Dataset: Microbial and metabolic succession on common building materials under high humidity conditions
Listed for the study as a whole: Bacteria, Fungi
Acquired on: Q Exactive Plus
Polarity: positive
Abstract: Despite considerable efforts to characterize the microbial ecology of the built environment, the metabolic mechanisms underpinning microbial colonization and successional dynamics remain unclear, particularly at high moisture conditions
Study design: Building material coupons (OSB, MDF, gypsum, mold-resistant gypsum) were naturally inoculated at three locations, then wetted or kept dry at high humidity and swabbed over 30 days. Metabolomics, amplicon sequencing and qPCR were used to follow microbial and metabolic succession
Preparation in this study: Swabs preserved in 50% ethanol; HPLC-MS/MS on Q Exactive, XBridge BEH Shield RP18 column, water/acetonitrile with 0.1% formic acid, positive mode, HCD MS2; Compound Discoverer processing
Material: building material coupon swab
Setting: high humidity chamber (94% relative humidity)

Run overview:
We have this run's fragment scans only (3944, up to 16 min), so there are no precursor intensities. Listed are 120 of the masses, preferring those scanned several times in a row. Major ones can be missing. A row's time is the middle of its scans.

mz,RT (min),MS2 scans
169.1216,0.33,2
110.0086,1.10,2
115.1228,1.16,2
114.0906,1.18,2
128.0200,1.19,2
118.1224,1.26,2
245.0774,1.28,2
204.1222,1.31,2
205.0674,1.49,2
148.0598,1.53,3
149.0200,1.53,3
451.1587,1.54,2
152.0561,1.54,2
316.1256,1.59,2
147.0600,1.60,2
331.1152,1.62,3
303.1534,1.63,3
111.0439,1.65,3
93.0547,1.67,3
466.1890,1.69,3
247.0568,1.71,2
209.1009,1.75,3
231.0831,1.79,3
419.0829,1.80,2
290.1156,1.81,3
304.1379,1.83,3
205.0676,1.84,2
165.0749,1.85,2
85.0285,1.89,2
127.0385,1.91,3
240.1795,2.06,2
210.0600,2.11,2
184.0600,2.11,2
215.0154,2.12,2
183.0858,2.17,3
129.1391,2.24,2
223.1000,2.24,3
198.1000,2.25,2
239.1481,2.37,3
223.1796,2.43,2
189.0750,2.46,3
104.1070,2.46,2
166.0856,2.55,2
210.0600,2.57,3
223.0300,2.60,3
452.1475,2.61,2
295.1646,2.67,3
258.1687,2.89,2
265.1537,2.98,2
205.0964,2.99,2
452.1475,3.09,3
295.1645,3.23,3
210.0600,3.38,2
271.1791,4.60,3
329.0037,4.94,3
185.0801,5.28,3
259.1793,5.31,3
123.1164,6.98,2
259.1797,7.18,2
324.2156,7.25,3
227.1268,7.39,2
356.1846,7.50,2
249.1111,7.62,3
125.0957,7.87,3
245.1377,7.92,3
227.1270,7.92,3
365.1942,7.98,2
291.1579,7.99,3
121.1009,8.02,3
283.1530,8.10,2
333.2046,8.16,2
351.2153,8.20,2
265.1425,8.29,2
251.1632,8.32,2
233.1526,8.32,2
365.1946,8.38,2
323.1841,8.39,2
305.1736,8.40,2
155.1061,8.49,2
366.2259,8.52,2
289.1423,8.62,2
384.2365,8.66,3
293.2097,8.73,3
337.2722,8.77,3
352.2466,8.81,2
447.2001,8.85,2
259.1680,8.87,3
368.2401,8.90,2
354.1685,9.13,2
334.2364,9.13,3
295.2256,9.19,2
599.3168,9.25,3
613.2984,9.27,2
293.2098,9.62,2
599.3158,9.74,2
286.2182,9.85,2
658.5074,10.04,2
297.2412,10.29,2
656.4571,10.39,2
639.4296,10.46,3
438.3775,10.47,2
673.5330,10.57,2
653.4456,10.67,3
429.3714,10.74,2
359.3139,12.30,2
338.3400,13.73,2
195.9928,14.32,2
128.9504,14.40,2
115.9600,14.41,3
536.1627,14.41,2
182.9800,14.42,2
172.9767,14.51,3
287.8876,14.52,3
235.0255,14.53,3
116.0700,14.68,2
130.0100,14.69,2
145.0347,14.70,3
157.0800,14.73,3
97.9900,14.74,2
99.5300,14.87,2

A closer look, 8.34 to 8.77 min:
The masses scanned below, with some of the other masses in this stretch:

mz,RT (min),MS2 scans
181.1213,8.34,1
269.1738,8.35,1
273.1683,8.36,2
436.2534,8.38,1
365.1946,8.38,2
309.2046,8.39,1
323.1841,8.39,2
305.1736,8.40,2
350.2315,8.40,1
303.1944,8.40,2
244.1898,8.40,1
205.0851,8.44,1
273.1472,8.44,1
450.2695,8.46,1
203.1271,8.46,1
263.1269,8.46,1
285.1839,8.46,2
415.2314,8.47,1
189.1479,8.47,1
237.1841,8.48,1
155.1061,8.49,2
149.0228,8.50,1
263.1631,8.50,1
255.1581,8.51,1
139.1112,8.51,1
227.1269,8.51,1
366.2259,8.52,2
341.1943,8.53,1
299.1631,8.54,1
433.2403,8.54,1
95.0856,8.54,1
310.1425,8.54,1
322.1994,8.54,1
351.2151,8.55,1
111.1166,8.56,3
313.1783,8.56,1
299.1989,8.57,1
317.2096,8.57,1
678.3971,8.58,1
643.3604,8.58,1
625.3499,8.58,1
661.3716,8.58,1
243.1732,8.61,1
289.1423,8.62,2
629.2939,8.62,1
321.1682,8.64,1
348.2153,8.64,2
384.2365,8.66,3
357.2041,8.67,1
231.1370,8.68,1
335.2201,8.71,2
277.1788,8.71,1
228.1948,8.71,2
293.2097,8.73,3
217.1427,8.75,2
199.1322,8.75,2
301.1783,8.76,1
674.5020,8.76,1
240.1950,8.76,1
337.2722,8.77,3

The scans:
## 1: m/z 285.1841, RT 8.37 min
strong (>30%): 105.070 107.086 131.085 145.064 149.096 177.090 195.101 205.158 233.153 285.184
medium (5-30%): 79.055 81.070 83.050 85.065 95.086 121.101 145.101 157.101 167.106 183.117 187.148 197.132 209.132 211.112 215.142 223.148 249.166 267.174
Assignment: The ion is C19H25O2+.
Annotated peaks: 285.184 = C19H25O2+ precursor; 267.174 = C19H23O+ (loss of H2O); 233.153 = C15H21O2+ (loss of C4H4); 223.148 = C17H19+ (loss of C2H6O2); 215.142 = C15H19O+ (loss of C4H6O); 211.112 = C15H15O+ (loss of C4H10O); 209.132 = C16H17+ (loss of C3H8O2); 205.158 = C14H21O+ (loss of C5H4O); 197.132 = C15H17+ (loss of C4H8O2); 187.148 = C14H19+ (loss of C5H6O2); 183.117 = C14H15+; 177.090 = C11H13O2+; 167.106 = C10H15O2+; 157.101 = C12H13+; 149.096 = C10H13O+; 145.101 = C11H13+; 145.064 = C10H9O+; 131.085 = C10H11+; 121.101 = C9H13+; 107.086 = C8H11+; 105.070 = C8H9+; 95.086 = C7H11+; 85.065 = C5H9O+; 83.050 = C5H7O+; 81.070 = C6H9+; 79.055 = C6H7+

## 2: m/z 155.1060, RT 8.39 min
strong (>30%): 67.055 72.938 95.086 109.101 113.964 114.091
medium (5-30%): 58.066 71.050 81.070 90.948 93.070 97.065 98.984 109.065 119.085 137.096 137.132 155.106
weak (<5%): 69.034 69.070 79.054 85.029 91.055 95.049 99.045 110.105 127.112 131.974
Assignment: Ion C9H15O2+, likely [M+H]+ of C9H14O2; structure open.
Annotated peaks: 155.106 = C9H15O2+ precursor; 137.096 = C9H13O+ (loss of H2O); 127.112 = C8H15O+ (loss of CO); 119.085 = C9H11+ (loss of 2 H2O); 109.101 = C8H13+ (loss of CH2O2); 109.065 = C7H9O+ (loss of C2H6O); 99.045 = C5H7O2+ (loss of C4H8); 97.065 = C6H9O+ (loss of C3H6O); 95.086 = C7H11+ (loss of C2H4O2); 95.049 = C6H7O+ (loss of C3H8O); 93.070 = C7H9+ (loss of C2H6O2); 91.055 = C7H7+; 85.029 = C4H5O2+ (loss of C5H10); 81.070 = C6H9+ (loss of C3H6O2); 71.050 = C4H7O+ (loss of C5H8O); 69.034 = C4H5O+ (loss of C5H10O); 67.055 = C5H7+ (loss of C4H8O2)
Ranked candidates for C9H14O2 [M+H]+: 5-pent-1-enyloxolan-2-one, CCCC=CC1CCC(=O)O1, p=15%; other, p=85%

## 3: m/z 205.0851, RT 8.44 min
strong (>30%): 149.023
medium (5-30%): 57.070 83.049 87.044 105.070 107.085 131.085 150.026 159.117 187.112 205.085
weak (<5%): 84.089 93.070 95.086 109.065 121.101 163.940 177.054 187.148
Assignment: The ion is C12H13O3+.
Annotated peaks: 205.085 = C12H13O3+ precursor; 149.023 = C8H5O3+ (loss of C4H8); 131.085 = C10H11+ (loss of C2H2O3); 107.085 = C8H11+ (loss of C4H2O3); 105.070 = C8H9+; 87.044 = C4H7O2+; 83.049 = C5H7O+; 57.070 = C4H9+

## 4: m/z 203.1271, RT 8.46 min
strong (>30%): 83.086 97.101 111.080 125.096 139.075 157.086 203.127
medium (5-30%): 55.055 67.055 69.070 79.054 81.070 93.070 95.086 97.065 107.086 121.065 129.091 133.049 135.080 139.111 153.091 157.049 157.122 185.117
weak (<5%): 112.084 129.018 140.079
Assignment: Ion C10H19O4+, likely [M+H]+ of C10H18O4; structure open.
Annotated peaks: 203.127 = C10H19O4+ precursor; 185.117 = C10H17O3+ (loss of H2O); 157.122 = C9H17O2+ (loss of CH2O2); 157.086 = C8H13O3+ (loss of C2H6O); 153.091 = C9H13O2+; 139.111 = C9H15O+ (loss of CH2O2 + H2O); 139.075 = C8H11O2+; 135.080 = C9H11O+; 133.049 = C5H9O4+ (loss of C5H10); 129.091 = C7H13O2+ (loss of C3H6O2); 125.096 = C8H13O+ (loss of C2H6O3); 121.065 = C8H9O+; 111.080 = C7H11O+ (loss of C3H8O3); 107.086 = C8H11+; 97.101 = C7H13+; 97.065 = C6H9O+; 95.086 = C7H11+; 93.070 = C7H9+; 83.086 = C6H11+; 81.070 = C6H9+; 79.054 = C6H7+; 69.070 = C5H9+; 67.055 = C5H7+; 55.055 = C4H7+
Ranked candidates for C10H18O4 [M+H]+: 8-ethoxy-8-oxooctanoic acid, CCOC(=O)CCCCCCC(=O)O, p=41%; Sebacic acid, O=C(O)CCCCCCCCC(=O)O, p=5%; other, p=54%

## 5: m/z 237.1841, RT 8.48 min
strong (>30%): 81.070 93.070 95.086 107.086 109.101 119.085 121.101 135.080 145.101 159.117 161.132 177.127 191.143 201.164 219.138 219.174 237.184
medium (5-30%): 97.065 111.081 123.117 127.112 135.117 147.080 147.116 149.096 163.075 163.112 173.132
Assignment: The ion is C15H25O2+.
Annotated peaks: 237.184 = C15H25O2+ precursor; 219.174 = C15H23O+ (loss of H2O); 201.164 = C15H21+ (loss of 2 H2O); 191.143 = C13H19O+ (loss of C2H6O); 177.127 = C12H17O+ (loss of C3H8O); 173.132 = C13H17+; 163.112 = C11H15O+ (loss of C4H10O); 161.132 = C12H17+ (loss of C3H8O2); 159.117 = C12H15+; 149.096 = C10H13O+ (loss of C5H12O); 147.116 = C11H15+ (loss of C4H10O2); 135.117 = C10H15+; 135.080 = C9H11O+; 127.112 = C8H15O+; 123.117 = C9H15+; 121.101 = C9H13+; 119.085 = C9H11+; 111.081 = C7H11O+; 109.101 = C8H13+; 107.086 = C8H11+; 97.065 = C6H9O+; 95.086 = C7H11+; 93.070 = C7H9+; 81.070 = C6H9+

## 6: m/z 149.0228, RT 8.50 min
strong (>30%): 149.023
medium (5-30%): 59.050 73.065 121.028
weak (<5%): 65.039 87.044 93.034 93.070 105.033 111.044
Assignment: The ion is C8H5O3+.
Annotated peaks: 149.023 = C8H5O3+ precursor; 121.028 = C7H5O2+ (loss of CO); 105.033 = C7H5O+ (loss of CO2); 93.034 = C6H5O+ (loss of C2O2); 65.039 = C5H5+ (loss of C3O3)

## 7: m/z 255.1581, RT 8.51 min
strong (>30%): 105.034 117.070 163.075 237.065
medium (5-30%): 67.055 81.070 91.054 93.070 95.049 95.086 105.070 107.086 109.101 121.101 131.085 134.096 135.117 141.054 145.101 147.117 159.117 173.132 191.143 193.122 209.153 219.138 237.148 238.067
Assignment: Ion C14H23O4+, likely [M+H]+ of C14H22O4; structure open.
Annotated peaks: 237.148 = C14H21O3+ (loss of H2O); 219.138 = C14H19O2+ (loss of 2 H2O); 209.153 = C13H21O2+ (loss of CH2O2); 193.122 = C12H17O2+ (loss of C2H6O2); 191.143 = C13H19O+ (loss of CH2O2 + H2O); 173.132 = C13H17+; 159.117 = C12H15+; 147.117 = C11H15+; 145.101 = C11H13+; 141.054 = C7H9O3+; 135.117 = C10H15+; 131.085 = C10H11+; 121.101 = C9H13+; 117.070 = C9H9+; 109.101 = C8H13+; 107.086 = C8H11+; 105.070 = C8H9+; 105.034 = C7H5O+; 95.086 = C7H11+; 95.049 = C6H7O+; 93.070 = C7H9+; 91.054 = C7H7+; 81.070 = C6H9+; 67.055 = C5H7+

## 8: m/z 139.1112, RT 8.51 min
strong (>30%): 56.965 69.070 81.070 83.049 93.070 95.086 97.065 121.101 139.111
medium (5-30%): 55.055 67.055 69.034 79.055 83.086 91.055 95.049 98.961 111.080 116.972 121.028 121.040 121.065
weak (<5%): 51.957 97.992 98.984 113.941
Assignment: The ion is C9H15O+.
Annotated peaks: 139.111 = C9H15O+ precursor; 121.101 = C9H13+ (loss of H2O); 111.080 = C7H11O+ (loss of C2H4); 97.065 = C6H9O+ (loss of C3H6); 95.086 = C7H11+ (loss of C2H4O); 95.049 = C6H7O+ (loss of C3H8); 93.070 = C7H9+ (loss of C2H6O); 91.055 = C7H7+; 83.086 = C6H11+ (loss of C3H4O); 83.049 = C5H7O+ (loss of C4H8); 81.070 = C6H9+ (loss of C3H6O); 79.055 = C6H7+ (loss of C3H8O); 69.070 = C5H9+ (loss of C4H6O); 69.034 = C4H5O+ (loss of C5H10); 67.055 = C5H7+ (loss of C4H8O); 55.055 = C4H7+ (loss of C5H8O)

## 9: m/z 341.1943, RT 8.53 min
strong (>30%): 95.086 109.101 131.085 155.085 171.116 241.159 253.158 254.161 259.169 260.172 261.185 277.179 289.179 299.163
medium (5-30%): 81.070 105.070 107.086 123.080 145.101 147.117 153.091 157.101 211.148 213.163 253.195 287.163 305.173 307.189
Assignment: Ion C18H29O6+, likely [M+H]+ of C18H28O6; structure open.
Annotated peaks: 305.173 = C18H25O4+ (loss of 2 H2O); 287.163 = C18H23O3+ (loss of 3 H2O); 277.179 = C17H25O3+ (loss of CH2O2 + H2O); 261.185 = C17H25O2+ (loss of CH4O4); 259.169 = C17H23O2+; 241.159 = C17H21O+; 213.163 = C16H21+; 211.148 = C16H19+; 171.116 = C13H15+; 157.101 = C12H13+; 155.085 = C12H11+; 153.091 = C9H13O2+; 147.117 = C11H15+; 145.101 = C11H13+; 131.085 = C10H11+; 123.080 = C8H11O+; 109.101 = C8H13+; 107.086 = C8H11+; 105.070 = C8H9+; 95.086 = C7H11+; 81.070 = C6H9+

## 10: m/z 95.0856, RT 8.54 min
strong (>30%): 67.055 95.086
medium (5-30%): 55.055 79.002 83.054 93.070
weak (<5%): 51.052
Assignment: The ion is C7H11+.
Annotated peaks: 95.086 = C7H11+ precursor; 67.055 = C5H7+ (loss of C2H4); 55.055 = C4H7+ (loss of C3H4)

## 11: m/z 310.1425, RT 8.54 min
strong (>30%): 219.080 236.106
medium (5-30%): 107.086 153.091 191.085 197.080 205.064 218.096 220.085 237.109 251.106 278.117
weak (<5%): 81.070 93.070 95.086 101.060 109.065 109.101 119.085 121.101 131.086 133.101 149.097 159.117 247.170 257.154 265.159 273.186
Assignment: Ion C19H20NO3+, likely [M+H]+ of C19H19NO3; structure open.
Annotated peaks: 278.117 = C18H16NO2+ (loss of CH4O); 251.106 = C17H15O2+ (loss of C2H5NO); 236.106 = C16H14NO+ (loss of C3H6O2); 219.080 = C16H11O+ (loss of C3H9NO2); 218.096 = C16H12N+ (loss of C3H8O3); 205.064 = C15H9O+; 191.085 = C15H11+; 159.117 = C12H15+; 153.091 = C9H13O2+; 133.101 = C10H13+; 131.086 = C10H11+; 121.101 = C9H13+; 119.085 = C9H11+; 107.086 = C8H11+; 101.060 = C5H9O2+; 95.086 = C7H11+

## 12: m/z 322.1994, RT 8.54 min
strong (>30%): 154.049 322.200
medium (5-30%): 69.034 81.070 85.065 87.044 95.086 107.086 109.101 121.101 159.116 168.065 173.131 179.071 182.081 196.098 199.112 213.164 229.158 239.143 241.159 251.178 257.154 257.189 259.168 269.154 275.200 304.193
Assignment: The ion is C18H28NO4+.
Annotated peaks: 322.200 = C18H28NO4+ precursor; 269.154 = C18H21O2+ (loss of 2 H2O + NH3); 259.168 = C17H23O2+ (loss of CH5NO2); 257.154 = C17H21O2+; 241.159 = C17H21O+; 239.143 = C17H19O+; 229.158 = C16H21O+ (loss of C2H7NO3); 213.164 = C16H21+; 182.081 = C9H12NO3+; 179.071 = C10H11O3+; 168.065 = C8H10NO3+; 159.116 = C12H15+; 154.049 = C7H8NO3+; 121.101 = C9H13+; 109.101 = C8H13+; 107.086 = C8H11+; 95.086 = C7H11+; 87.044 = C4H7O2+; 85.065 = C5H9O+; 81.070 = C6H9+; 69.034 = C4H5O+

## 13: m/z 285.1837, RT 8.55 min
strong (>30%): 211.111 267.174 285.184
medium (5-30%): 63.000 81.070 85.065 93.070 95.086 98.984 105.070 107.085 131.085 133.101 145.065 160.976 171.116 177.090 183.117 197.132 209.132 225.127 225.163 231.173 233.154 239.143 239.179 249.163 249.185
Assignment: The ion is C19H25O2+.
Annotated peaks: 285.184 = C19H25O2+ precursor; 267.174 = C19H23O+ (loss of H2O); 249.163 = C19H21+ (loss of 2 H2O); 239.179 = C18H23+ (loss of CH2O2); 239.143 = C17H19O+ (loss of C2H6O); 233.154 = C15H21O2+ (loss of C4H4); 231.173 = C16H23O+ (loss of C3H2O); 225.163 = C17H21+ (loss of C2H4O2); 225.127 = C16H17O+ (loss of C3H8O); 211.111 = C15H15O+ (loss of C4H10O); 209.132 = C16H17+ (loss of C3H8O2); 197.132 = C15H17+ (loss of C4H8O2); 183.117 = C14H15+; 177.090 = C11H13O2+; 171.116 = C13H15+; 145.065 = C10H9O+; 133.101 = C10H13+; 131.085 = C10H11+; 107.085 = C8H11+; 105.070 = C8H9+; 95.086 = C7H11+; 93.070 = C7H9+; 85.065 = C5H9O+; 81.070 = C6H9+

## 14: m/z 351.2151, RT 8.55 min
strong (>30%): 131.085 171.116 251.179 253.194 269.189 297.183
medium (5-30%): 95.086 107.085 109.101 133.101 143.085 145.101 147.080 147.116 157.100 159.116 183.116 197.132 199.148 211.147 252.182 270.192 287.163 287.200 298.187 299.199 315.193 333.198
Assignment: Ion C20H31O5+, likely [M+H]+ of C20H30O5; structure open.
Annotated peaks: 315.193 = C20H27O3+ (loss of 2 H2O); 297.183 = C20H25O2+ (loss of 3 H2O); 287.200 = C19H27O2+ (loss of CH2O2 + H2O); 287.163 = C18H23O3+; 269.189 = C19H25O+; 253.194 = C19H25+; 251.179 = C19H23+; 199.148 = C15H19+; 183.116 = C14H15+; 171.116 = C13H15+; 159.116 = C12H15+; 157.100 = C12H13+; 147.116 = C11H15+; 147.080 = C10H11O+; 145.101 = C11H13+; 143.085 = C11H11+; 133.101 = C10H13+; 131.085 = C10H11+; 109.101 = C8H13+; 107.085 = C8H11+; 95.086 = C7H11+

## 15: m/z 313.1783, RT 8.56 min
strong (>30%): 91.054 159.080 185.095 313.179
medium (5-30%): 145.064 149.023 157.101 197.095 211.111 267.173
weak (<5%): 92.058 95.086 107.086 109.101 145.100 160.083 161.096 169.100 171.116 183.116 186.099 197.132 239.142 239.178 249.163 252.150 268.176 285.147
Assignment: The ion is C20H25O3+.
Annotated peaks: 313.179 = C20H25O3+ precursor; 267.173 = C19H23O+ (loss of CH2O2); 211.111 = C15H15O+; 197.095 = C14H13O+; 185.095 = C13H13O+; 159.080 = C11H11O+; 157.101 = C12H13+; 149.023 = C8H5O3+; 145.064 = C10H9O+; 95.086 = C7H11+; 91.054 = C7H7+

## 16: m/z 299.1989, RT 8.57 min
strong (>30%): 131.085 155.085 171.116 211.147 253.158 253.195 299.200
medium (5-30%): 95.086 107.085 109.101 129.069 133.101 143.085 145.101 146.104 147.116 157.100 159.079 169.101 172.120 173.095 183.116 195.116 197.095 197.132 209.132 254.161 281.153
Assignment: The ion is C20H27O2+.
Annotated peaks: 299.200 = C20H27O2+ precursor; 253.195 = C19H25+ (loss of CH2O2); 253.158 = C18H21O+ (loss of C2H6O); 211.147 = C16H19+ (loss of C4H8O2); 209.132 = C16H17+ (loss of C4H10O2); 197.132 = C15H17+; 197.095 = C14H13O+; 195.116 = C15H15+; 183.116 = C14H15+; 173.095 = C12H13O+; 171.116 = C13H15+; 169.101 = C13H13+; 159.079 = C11H11O+; 157.100 = C12H13+; 155.085 = C12H11+; 147.116 = C11H15+; 145.101 = C11H13+; 143.085 = C11H11+; 133.101 = C10H13+; 131.085 = C10H11+; 129.069 = C10H9+; 109.101 = C8H13+; 107.085 = C8H11+; 95.086 = C7H11+

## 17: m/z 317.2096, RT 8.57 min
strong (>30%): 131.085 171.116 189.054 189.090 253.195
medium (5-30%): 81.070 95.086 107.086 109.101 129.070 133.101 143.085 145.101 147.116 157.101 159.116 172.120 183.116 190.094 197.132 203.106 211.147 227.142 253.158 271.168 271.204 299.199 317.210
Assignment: The ion is C20H29O3+.
Annotated peaks: 317.210 = C20H29O3+ precursor; 299.199 = C20H27O2+ (loss of H2O); 271.204 = C19H27O+ (loss of CH2O2); 271.168 = C18H23O2+ (loss of C2H6O); 253.195 = C19H25+ (loss of CH2O2 + H2O); 253.158 = C18H21O+; 227.142 = C16H19O+ (loss of C4H10O2); 211.147 = C16H19+; 203.106 = C13H15O2+; 197.132 = C15H17+; 189.090 = C12H13O2+; 189.054 = C11H9O3+; 183.116 = C14H15+; 171.116 = C13H15+; 159.116 = C12H15+; 157.101 = C12H13+; 147.116 = C11H15+; 145.101 = C11H13+; 143.085 = C11H11+; 133.101 = C10H13+; 131.085 = C10H11+; 129.070 = C10H9+; 109.101 = C8H13+; 107.086 = C8H11+; 95.086 = C7H11+; 81.070 = C6H9+

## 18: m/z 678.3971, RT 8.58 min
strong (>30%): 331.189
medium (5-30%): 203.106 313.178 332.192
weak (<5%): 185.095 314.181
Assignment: [2M+NH4]+ of C20H26O4; probably 15-Hydroxy-7-oxodehydroabietic acid, CC(C)(O)c1ccc2c(c1)C(=O)CC1C(C)(C(=O)O)CCCC21C or a near isomer. Class: Prenol lipids. This ion alone may not settle the call.
Annotated peaks: 331.189 = C20H27O4+; 313.178 = C20H25O3+; 203.106 = C13H15O2+

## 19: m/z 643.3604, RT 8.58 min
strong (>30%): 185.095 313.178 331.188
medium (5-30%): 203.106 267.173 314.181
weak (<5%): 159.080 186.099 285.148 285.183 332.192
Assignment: The ion is C40H51O7+. This ion alone may not settle the call.
Annotated peaks: 331.188 = C20H27O4+; 313.178 = C20H25O3+; 267.173 = C19H23O+; 203.106 = C13H15O2+; 185.095 = C13H13O+

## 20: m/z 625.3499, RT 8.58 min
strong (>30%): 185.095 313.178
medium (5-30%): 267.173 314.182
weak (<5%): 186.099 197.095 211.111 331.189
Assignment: The ion is C40H49O6+.
Annotated peaks: 313.178 = C20H25O3+; 267.173 = C19H23O+; 185.095 = C13H13O+

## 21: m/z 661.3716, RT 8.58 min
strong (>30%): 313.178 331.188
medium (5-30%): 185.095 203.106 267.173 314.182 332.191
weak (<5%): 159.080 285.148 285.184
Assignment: Appears at about the same time as scan 18, and the two masses fit one molecule, C20H26O4, as [2M+NH4]+ there and [2M+H]+ here. The ion is then C40H53O8+.
Annotated peaks: 331.188 = C20H27O4+; 313.178 = C20H25O3+; 267.173 = C19H23O+; 203.106 = C13H15O2+; 185.095 = C13H13O+

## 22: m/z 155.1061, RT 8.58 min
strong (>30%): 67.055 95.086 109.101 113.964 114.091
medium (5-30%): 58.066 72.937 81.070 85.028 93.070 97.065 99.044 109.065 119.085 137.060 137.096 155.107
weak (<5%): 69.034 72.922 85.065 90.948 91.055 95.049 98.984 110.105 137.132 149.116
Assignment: Ion C9H15O2+, likely [M+H]+ of C9H14O2; structure open.
Annotated peaks: 155.107 = C9H15O2+ precursor; 137.096 = C9H13O+ (loss of H2O); 119.085 = C9H11+ (loss of 2 H2O); 109.101 = C8H13+ (loss of CH2O2); 109.065 = C7H9O+ (loss of C2H6O); 99.044 = C5H7O2+ (loss of C4H8); 97.065 = C6H9O+ (loss of C3H6O); 95.086 = C7H11+ (loss of C2H4O2); 95.049 = C6H7O+ (loss of C3H8O); 93.070 = C7H9+ (loss of C2H6O2); 91.055 = C7H7+; 85.065 = C5H9O+ (loss of C4H6O); 85.028 = C4H5O2+ (loss of C5H10); 81.070 = C6H9+ (loss of C3H6O2); 67.055 = C5H7+ (loss of C4H8O2)
Ranked candidates for C9H14O2 [M+H]+: 5-pent-1-enyloxolan-2-one, CCCC=CC1CCC(=O)O1, p=14%; other, p=86%

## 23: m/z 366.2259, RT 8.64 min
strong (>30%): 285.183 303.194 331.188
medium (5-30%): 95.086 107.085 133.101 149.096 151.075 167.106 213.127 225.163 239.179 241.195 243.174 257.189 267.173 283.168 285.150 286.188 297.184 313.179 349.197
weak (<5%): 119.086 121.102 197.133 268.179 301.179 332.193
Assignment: Ion C20H32NO5+, likely [M+NH4]+ of C20H28O5; structure open.
Annotated peaks: 313.179 = C20H25O3+ (loss of 2 H2O + NH3); 303.194 = C19H27O3+ (loss of CH5NO2); 301.179 = C19H25O3+; 285.183 = C19H25O2+; 283.168 = C19H23O2+; 267.173 = C19H23O+; 257.189 = C18H25O+; 243.174 = C17H23O+; 241.195 = C18H25+; 239.179 = C18H23+; 225.163 = C17H21+; 197.133 = C15H17+; 167.106 = C10H15O2+; 151.075 = C9H11O2+; 149.096 = C10H13O+; 133.101 = C10H13+; 121.102 = C9H13+; 119.086 = C9H11+; 107.085 = C8H11+; 95.086 = C7H11+

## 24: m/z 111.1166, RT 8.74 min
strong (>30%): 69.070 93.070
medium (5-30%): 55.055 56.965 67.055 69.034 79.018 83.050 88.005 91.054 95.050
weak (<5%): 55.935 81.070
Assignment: The ion is C8H15+.
Annotated peaks: 81.070 = C6H9+ (loss of C2H6); 69.070 = C5H9+ (loss of C3H6); 67.055 = C5H7+ (loss of C3H8); 55.055 = C4H7+ (loss of C4H8)

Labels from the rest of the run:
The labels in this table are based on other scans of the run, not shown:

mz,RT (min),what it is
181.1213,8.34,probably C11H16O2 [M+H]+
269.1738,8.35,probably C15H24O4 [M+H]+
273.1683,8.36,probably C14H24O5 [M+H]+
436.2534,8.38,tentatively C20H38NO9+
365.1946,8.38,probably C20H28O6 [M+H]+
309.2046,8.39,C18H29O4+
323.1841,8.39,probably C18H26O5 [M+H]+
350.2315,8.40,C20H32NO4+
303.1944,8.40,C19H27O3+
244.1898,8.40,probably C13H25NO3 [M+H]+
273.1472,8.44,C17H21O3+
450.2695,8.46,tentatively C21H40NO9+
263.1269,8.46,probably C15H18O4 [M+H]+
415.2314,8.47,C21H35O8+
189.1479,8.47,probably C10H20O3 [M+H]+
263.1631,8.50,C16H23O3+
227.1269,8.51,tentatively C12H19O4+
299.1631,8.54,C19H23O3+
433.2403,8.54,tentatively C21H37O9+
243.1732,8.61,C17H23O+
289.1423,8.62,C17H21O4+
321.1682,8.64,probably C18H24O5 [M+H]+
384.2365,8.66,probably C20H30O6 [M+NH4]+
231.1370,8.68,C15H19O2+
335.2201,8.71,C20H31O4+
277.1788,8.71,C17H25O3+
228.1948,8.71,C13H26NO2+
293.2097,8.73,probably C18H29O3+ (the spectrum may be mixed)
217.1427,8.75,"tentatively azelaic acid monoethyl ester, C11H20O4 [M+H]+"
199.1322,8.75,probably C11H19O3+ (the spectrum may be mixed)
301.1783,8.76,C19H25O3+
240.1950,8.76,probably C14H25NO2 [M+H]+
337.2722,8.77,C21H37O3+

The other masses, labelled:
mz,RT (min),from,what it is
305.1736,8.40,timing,probably [M+H-H2O]+ of the molecule that gives 323.1841 (C18H26O5)
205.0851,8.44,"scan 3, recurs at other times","C12H13O3+ (perhaps background, or a peak's tail)"
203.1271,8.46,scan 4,probably C10H18O4 [M+H]+
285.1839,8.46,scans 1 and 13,C19H25O2+
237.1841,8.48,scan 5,C15H25O2+
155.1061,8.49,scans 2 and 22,probably C9H14O2 [M+H]+
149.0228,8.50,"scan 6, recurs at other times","C8H5O3+ (perhaps background, or a peak's tail)"
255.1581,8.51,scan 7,probably C14H22O4 [M+H]+
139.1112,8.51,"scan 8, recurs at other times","C9H15O+ (perhaps background, or a peak's tail)"
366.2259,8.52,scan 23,probably C20H28O5 [M+NH4]+
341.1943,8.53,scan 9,probably C18H28O6 [M+H]+
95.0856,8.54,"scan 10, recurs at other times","C7H11+ (perhaps background, or a peak's tail)"
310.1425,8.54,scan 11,probably C19H19NO3 [M+H]+
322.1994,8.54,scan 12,C18H28NO4+
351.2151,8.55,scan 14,probably C20H30O5 [M+H]+
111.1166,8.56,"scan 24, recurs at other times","C8H15+ (perhaps background, or a peak's tail)"
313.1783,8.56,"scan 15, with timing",probably [M+H-H2O]+ of the molecule that gives 678.3971 (likely 15-Hydroxy-7-oxodehydroabietic acid or an isomer)
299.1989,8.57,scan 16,C20H27O2+
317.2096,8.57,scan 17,C20H29O3+
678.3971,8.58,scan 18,"likely 15-Hydroxy-7-oxodehydroabietic acid or an isomer, C20H26O4 [2M+NH4]+"
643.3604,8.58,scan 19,probably C40H51O7+
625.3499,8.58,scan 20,C40H49O6+
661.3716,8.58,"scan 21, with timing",probably [2M+H]+ of the molecule that gives 678.3971 (likely 15-Hydroxy-7-oxodehydroabietic acid or an isomer)
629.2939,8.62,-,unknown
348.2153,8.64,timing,probably [M+NH4]+ of the molecule that gives 678.3971 (likely 15-Hydroxy-7-oxodehydroabietic acid or an isomer)
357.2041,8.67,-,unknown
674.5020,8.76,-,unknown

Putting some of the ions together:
- At 8.39 min, 2 masses probably come from one molecule, C18H26O5: 323.1841 [M+H]+ and 305.1736 [M+H-H2O]+.
- At 8.58 min, 4 masses probably come from one molecule, likely 15-Hydroxy-7-oxodehydroabietic acid or an isomer (C20H26O4): 678.3971 [2M+NH4]+, 348.2153 [M+NH4]+, 313.1783 [M+H-H2O]+ and 661.3716 [2M+H]+.